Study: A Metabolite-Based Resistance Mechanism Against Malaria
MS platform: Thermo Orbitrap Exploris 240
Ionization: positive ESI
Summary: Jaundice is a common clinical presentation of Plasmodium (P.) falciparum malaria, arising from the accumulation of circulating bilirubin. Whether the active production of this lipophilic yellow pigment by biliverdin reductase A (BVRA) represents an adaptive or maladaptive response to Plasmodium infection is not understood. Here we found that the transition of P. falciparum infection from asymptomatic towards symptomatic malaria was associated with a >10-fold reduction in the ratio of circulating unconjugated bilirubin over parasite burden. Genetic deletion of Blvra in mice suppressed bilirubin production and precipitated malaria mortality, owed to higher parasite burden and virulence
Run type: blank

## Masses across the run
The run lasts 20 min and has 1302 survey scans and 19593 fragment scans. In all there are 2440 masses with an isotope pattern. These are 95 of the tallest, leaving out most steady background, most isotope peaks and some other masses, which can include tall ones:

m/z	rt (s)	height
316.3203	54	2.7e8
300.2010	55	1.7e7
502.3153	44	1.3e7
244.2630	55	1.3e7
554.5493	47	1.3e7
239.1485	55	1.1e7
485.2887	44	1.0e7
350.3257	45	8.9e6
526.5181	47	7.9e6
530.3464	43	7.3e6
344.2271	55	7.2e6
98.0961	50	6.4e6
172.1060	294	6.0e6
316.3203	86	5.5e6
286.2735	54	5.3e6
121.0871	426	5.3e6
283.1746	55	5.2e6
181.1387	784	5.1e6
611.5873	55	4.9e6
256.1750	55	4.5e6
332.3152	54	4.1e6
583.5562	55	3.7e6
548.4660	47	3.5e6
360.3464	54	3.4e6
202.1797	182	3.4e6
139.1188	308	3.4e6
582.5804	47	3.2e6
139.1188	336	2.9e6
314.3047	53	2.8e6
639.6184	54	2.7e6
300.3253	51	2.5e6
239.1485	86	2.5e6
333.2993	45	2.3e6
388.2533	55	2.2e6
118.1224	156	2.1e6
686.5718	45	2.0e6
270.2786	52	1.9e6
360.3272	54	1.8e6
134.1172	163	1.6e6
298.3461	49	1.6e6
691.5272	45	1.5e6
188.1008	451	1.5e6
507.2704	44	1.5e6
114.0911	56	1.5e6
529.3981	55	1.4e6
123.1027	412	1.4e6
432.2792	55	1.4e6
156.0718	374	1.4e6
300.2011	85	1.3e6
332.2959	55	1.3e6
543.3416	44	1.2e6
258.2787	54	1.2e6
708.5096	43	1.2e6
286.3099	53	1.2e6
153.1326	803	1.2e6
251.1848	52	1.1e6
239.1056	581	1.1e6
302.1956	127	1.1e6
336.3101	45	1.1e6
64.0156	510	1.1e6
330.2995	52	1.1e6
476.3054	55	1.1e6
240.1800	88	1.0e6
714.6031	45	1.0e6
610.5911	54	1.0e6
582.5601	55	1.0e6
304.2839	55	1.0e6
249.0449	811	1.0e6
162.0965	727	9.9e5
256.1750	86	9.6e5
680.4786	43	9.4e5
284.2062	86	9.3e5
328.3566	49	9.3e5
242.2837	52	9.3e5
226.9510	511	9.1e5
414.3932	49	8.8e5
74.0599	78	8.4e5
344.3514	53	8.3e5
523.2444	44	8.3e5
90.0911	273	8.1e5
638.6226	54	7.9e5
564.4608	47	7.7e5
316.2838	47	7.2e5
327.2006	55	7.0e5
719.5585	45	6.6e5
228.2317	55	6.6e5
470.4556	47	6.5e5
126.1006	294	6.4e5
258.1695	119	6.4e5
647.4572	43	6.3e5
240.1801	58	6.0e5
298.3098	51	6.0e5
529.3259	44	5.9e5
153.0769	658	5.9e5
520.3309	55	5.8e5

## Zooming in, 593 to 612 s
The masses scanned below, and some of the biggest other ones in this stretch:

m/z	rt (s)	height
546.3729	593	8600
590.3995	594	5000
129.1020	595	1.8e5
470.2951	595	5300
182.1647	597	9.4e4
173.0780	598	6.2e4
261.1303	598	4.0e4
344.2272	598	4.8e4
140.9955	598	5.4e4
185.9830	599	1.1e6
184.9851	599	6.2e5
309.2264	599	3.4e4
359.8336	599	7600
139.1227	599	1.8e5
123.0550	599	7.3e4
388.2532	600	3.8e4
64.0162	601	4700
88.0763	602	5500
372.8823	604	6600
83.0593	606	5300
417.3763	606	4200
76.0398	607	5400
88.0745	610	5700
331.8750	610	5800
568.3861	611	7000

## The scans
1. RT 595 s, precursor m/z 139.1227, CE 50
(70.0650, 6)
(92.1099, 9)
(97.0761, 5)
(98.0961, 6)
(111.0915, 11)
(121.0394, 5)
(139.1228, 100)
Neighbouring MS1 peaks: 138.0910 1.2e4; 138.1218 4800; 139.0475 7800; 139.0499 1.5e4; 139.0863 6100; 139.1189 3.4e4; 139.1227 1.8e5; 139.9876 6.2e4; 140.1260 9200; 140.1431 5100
Composition C8H15N2+; not identified further. (p = 0.99).
Annotated peaks:
- 70.0650 = C4H8N+
- 97.0761 = C5H9N2+
- 98.0961 = C6H12N+
- 111.0915 = C6H11N2+
- 139.1228 = precursor

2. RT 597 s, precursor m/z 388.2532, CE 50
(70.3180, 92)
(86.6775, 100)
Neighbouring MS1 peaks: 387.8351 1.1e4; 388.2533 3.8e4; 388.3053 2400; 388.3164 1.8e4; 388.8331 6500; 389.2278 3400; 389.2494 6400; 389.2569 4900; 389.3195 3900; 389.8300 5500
Tentative composition C16H38NO9+. This scan alone may not settle the call. Some main peaks are unassigned, so the spectrum may be mixed.

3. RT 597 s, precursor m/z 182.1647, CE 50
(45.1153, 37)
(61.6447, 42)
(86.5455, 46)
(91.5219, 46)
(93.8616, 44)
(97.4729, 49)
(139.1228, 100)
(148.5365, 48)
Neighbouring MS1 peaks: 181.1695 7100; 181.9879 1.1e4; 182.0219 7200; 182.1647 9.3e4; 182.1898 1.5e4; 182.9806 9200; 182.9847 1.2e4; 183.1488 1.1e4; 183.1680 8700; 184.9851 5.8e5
Tentative composition C10H20N3+. Some main peaks are unassigned, so the spectrum may be mixed.

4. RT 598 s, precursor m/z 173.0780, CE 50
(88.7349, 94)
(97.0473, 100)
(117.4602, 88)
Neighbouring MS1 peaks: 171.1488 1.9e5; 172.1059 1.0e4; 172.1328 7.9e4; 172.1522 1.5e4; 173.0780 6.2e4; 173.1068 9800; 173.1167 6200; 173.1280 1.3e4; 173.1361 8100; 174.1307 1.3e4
Composition C6H14NaO4+; not identified further. Another ion of the same compound would help confirm this. Some main peaks are unassigned, so the spectrum may be mixed.

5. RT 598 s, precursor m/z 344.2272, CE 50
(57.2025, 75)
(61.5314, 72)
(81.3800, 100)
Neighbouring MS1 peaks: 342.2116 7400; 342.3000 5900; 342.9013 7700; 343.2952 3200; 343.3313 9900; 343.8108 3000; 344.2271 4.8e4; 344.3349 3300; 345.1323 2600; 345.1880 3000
Tentative composition C14H34NO8+. This scan alone may not settle the call. Some main peaks are unassigned, so the spectrum may be mixed.

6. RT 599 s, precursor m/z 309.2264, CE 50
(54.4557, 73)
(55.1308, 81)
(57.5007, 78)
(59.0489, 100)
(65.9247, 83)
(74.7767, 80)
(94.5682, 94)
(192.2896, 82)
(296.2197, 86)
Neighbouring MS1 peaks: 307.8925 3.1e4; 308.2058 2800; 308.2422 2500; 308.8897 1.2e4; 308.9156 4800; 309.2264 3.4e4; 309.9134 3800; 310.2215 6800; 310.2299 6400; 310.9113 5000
Tentative composition C15H33O6+. This scan alone may not settle the call. Some main peaks are unassigned, so the spectrum may be mixed.

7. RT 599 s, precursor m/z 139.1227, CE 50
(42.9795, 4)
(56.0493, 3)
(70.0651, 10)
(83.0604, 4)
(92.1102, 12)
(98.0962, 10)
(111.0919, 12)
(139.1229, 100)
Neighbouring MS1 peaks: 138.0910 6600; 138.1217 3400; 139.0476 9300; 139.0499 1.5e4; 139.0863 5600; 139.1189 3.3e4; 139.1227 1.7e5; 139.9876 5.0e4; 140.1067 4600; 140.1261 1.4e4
Composition C8H15N2+; not identified further. (p = 1.00).
Annotated peaks:
- 56.0493 = C3H6N+
- 70.0651 = C4H8N+
- 83.0604 = C4H7N2+
- 98.0962 = C6H12N+
- 111.0919 = C6H11N2+
- 139.1229 = precursor

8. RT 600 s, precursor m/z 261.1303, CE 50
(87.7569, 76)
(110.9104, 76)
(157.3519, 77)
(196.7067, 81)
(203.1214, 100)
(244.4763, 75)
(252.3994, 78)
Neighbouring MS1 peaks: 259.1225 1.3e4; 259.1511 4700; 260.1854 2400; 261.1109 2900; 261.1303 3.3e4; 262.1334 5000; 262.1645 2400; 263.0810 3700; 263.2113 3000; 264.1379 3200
Composition C10H22NaO6+; not identified further. Another ion of the same compound would help confirm this. Some main peaks are unassigned, so the spectrum may be mixed.

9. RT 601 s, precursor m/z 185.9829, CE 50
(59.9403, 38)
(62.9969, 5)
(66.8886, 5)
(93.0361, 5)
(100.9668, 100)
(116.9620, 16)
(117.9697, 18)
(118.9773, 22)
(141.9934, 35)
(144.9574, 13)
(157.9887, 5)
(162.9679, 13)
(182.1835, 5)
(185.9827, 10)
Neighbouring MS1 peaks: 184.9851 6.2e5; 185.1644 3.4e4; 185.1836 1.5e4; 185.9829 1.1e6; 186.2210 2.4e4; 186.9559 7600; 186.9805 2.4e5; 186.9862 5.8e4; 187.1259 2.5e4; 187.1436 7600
Likely inorganic or metal-containing ion. (p = 0.80)

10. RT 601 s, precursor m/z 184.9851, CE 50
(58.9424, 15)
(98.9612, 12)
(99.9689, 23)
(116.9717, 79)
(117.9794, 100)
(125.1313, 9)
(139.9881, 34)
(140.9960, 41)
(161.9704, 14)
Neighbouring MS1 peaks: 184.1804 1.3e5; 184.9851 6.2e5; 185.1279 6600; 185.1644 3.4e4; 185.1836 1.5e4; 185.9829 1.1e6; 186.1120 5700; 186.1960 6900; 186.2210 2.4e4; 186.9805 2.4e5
Likely inorganic or metal-containing ion. (p = 0.80)

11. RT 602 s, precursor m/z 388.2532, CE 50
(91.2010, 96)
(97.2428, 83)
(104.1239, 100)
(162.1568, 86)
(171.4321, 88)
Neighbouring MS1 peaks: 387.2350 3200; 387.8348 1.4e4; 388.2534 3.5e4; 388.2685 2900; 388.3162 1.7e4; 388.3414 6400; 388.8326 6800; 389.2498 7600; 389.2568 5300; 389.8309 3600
Tentative composition C16H38NO9+. This scan alone may not settle the call. Some main peaks are unassigned, so the spectrum may be mixed. The spectrum may be mixed.

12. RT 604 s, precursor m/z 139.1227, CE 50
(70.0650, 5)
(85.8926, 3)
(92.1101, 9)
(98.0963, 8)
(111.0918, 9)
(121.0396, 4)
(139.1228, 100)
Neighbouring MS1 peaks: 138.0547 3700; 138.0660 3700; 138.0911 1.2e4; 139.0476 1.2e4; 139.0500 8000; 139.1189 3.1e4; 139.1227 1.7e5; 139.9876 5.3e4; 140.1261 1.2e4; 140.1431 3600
Composition C8H15N2+; not identified further. (p = 0.99).
Annotated peaks:
- 70.0650 = C4H8N+
- 98.0963 = C6H12N+
- 111.0918 = C6H11N2+
- 139.1228 = precursor

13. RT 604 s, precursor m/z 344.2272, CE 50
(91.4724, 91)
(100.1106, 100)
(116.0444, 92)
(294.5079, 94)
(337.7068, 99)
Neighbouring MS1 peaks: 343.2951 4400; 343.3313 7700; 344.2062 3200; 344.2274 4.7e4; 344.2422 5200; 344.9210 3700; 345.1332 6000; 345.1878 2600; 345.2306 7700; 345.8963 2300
Tentative composition C14H34NO8+. This scan alone may not settle the call. Some main peaks are unassigned, so the spectrum may be mixed.

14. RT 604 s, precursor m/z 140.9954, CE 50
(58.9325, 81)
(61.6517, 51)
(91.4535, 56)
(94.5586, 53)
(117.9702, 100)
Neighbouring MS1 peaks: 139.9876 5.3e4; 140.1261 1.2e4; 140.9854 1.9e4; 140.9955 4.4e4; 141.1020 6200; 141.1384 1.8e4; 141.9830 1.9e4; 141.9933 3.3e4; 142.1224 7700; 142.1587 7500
Likely inorganic or metal-containing ion. This scan alone may not settle the call. (p = 0.78) The spectrum may be mixed.

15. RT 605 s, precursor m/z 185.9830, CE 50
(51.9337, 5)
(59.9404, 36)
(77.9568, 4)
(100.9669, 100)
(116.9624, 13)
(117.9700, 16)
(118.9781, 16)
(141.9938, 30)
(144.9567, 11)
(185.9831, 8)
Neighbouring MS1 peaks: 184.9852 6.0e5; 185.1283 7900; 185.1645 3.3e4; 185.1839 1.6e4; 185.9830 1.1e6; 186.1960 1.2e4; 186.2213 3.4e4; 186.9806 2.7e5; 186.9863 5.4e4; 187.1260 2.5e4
Likely inorganic or metal-containing ion. (p = 0.80)

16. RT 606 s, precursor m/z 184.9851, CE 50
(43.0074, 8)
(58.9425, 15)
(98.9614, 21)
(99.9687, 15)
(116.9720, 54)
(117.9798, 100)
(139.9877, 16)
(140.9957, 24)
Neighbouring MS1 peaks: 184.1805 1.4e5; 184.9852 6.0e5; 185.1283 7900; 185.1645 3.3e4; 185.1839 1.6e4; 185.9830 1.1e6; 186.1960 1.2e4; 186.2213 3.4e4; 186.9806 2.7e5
Likely inorganic or metal-containing ion. (p = 0.80)

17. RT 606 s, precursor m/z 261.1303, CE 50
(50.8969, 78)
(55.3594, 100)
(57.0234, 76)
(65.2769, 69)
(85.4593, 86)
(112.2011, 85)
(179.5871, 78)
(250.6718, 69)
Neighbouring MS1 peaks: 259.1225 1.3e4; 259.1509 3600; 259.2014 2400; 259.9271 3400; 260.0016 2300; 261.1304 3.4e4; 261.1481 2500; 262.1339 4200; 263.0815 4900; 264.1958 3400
Composition C10H22NaO6+; not identified further. Another ion of the same compound would help confirm this. Some main peaks are unassigned, so the spectrum may be mixed.

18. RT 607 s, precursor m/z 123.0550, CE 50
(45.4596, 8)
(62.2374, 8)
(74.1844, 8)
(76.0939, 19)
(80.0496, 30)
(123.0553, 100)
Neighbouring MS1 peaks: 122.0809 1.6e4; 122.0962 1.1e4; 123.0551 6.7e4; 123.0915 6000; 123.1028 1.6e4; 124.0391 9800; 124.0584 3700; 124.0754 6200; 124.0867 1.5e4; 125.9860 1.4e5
Composition C6H7N2O+; not identified further. This scan alone may not settle the call.

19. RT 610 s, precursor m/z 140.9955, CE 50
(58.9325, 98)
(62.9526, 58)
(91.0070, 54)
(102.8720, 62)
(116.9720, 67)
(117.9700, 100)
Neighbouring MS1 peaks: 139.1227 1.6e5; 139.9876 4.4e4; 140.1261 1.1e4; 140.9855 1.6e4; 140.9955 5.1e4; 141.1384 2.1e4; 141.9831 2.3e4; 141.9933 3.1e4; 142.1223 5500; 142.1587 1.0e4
Likely inorganic or metal-containing ion. This scan alone may not settle the call. (p = 0.78)

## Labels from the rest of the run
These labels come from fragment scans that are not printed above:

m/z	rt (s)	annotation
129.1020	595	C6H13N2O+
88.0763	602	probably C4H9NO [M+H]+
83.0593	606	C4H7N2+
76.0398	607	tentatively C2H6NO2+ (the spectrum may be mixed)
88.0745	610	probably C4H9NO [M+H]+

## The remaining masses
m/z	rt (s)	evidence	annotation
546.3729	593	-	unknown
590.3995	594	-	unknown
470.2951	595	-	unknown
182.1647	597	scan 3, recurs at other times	tentatively C10H20N3+ (the spectrum may be mixed) (perhaps background, or a peak's tail)
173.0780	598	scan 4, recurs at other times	probably C6H14NaO4+ (the spectrum may be mixed) (perhaps background, or a peak's tail)
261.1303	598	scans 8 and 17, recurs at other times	probably C10H22NaO6+ (the spectrum may be mixed) (perhaps background, or a peak's tail)
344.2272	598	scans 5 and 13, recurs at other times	tentatively C14H34NO8+ (the spectrum may be mixed) (perhaps background, or a peak's tail)
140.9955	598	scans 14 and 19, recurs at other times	probably an inorganic or metal-containing ion (perhaps background, or a peak's tail)
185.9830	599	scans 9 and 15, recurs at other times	probably an inorganic or metal-containing ion (perhaps background, or a peak's tail)
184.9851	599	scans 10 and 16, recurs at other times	probably an inorganic or metal-containing ion (perhaps background, or a peak's tail)
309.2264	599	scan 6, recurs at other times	tentatively C15H33O6+ (the spectrum may be mixed) (perhaps background, or a peak's tail)
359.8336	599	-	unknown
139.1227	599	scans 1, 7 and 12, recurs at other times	C8H15N2+ (perhaps background, or a peak's tail)
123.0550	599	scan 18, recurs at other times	probably C6H7N2O+ (perhaps background, or a peak's tail)
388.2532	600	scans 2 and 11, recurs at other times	tentatively C16H38NO9+ (the spectrum may be mixed) (perhaps background, or a peak's tail)
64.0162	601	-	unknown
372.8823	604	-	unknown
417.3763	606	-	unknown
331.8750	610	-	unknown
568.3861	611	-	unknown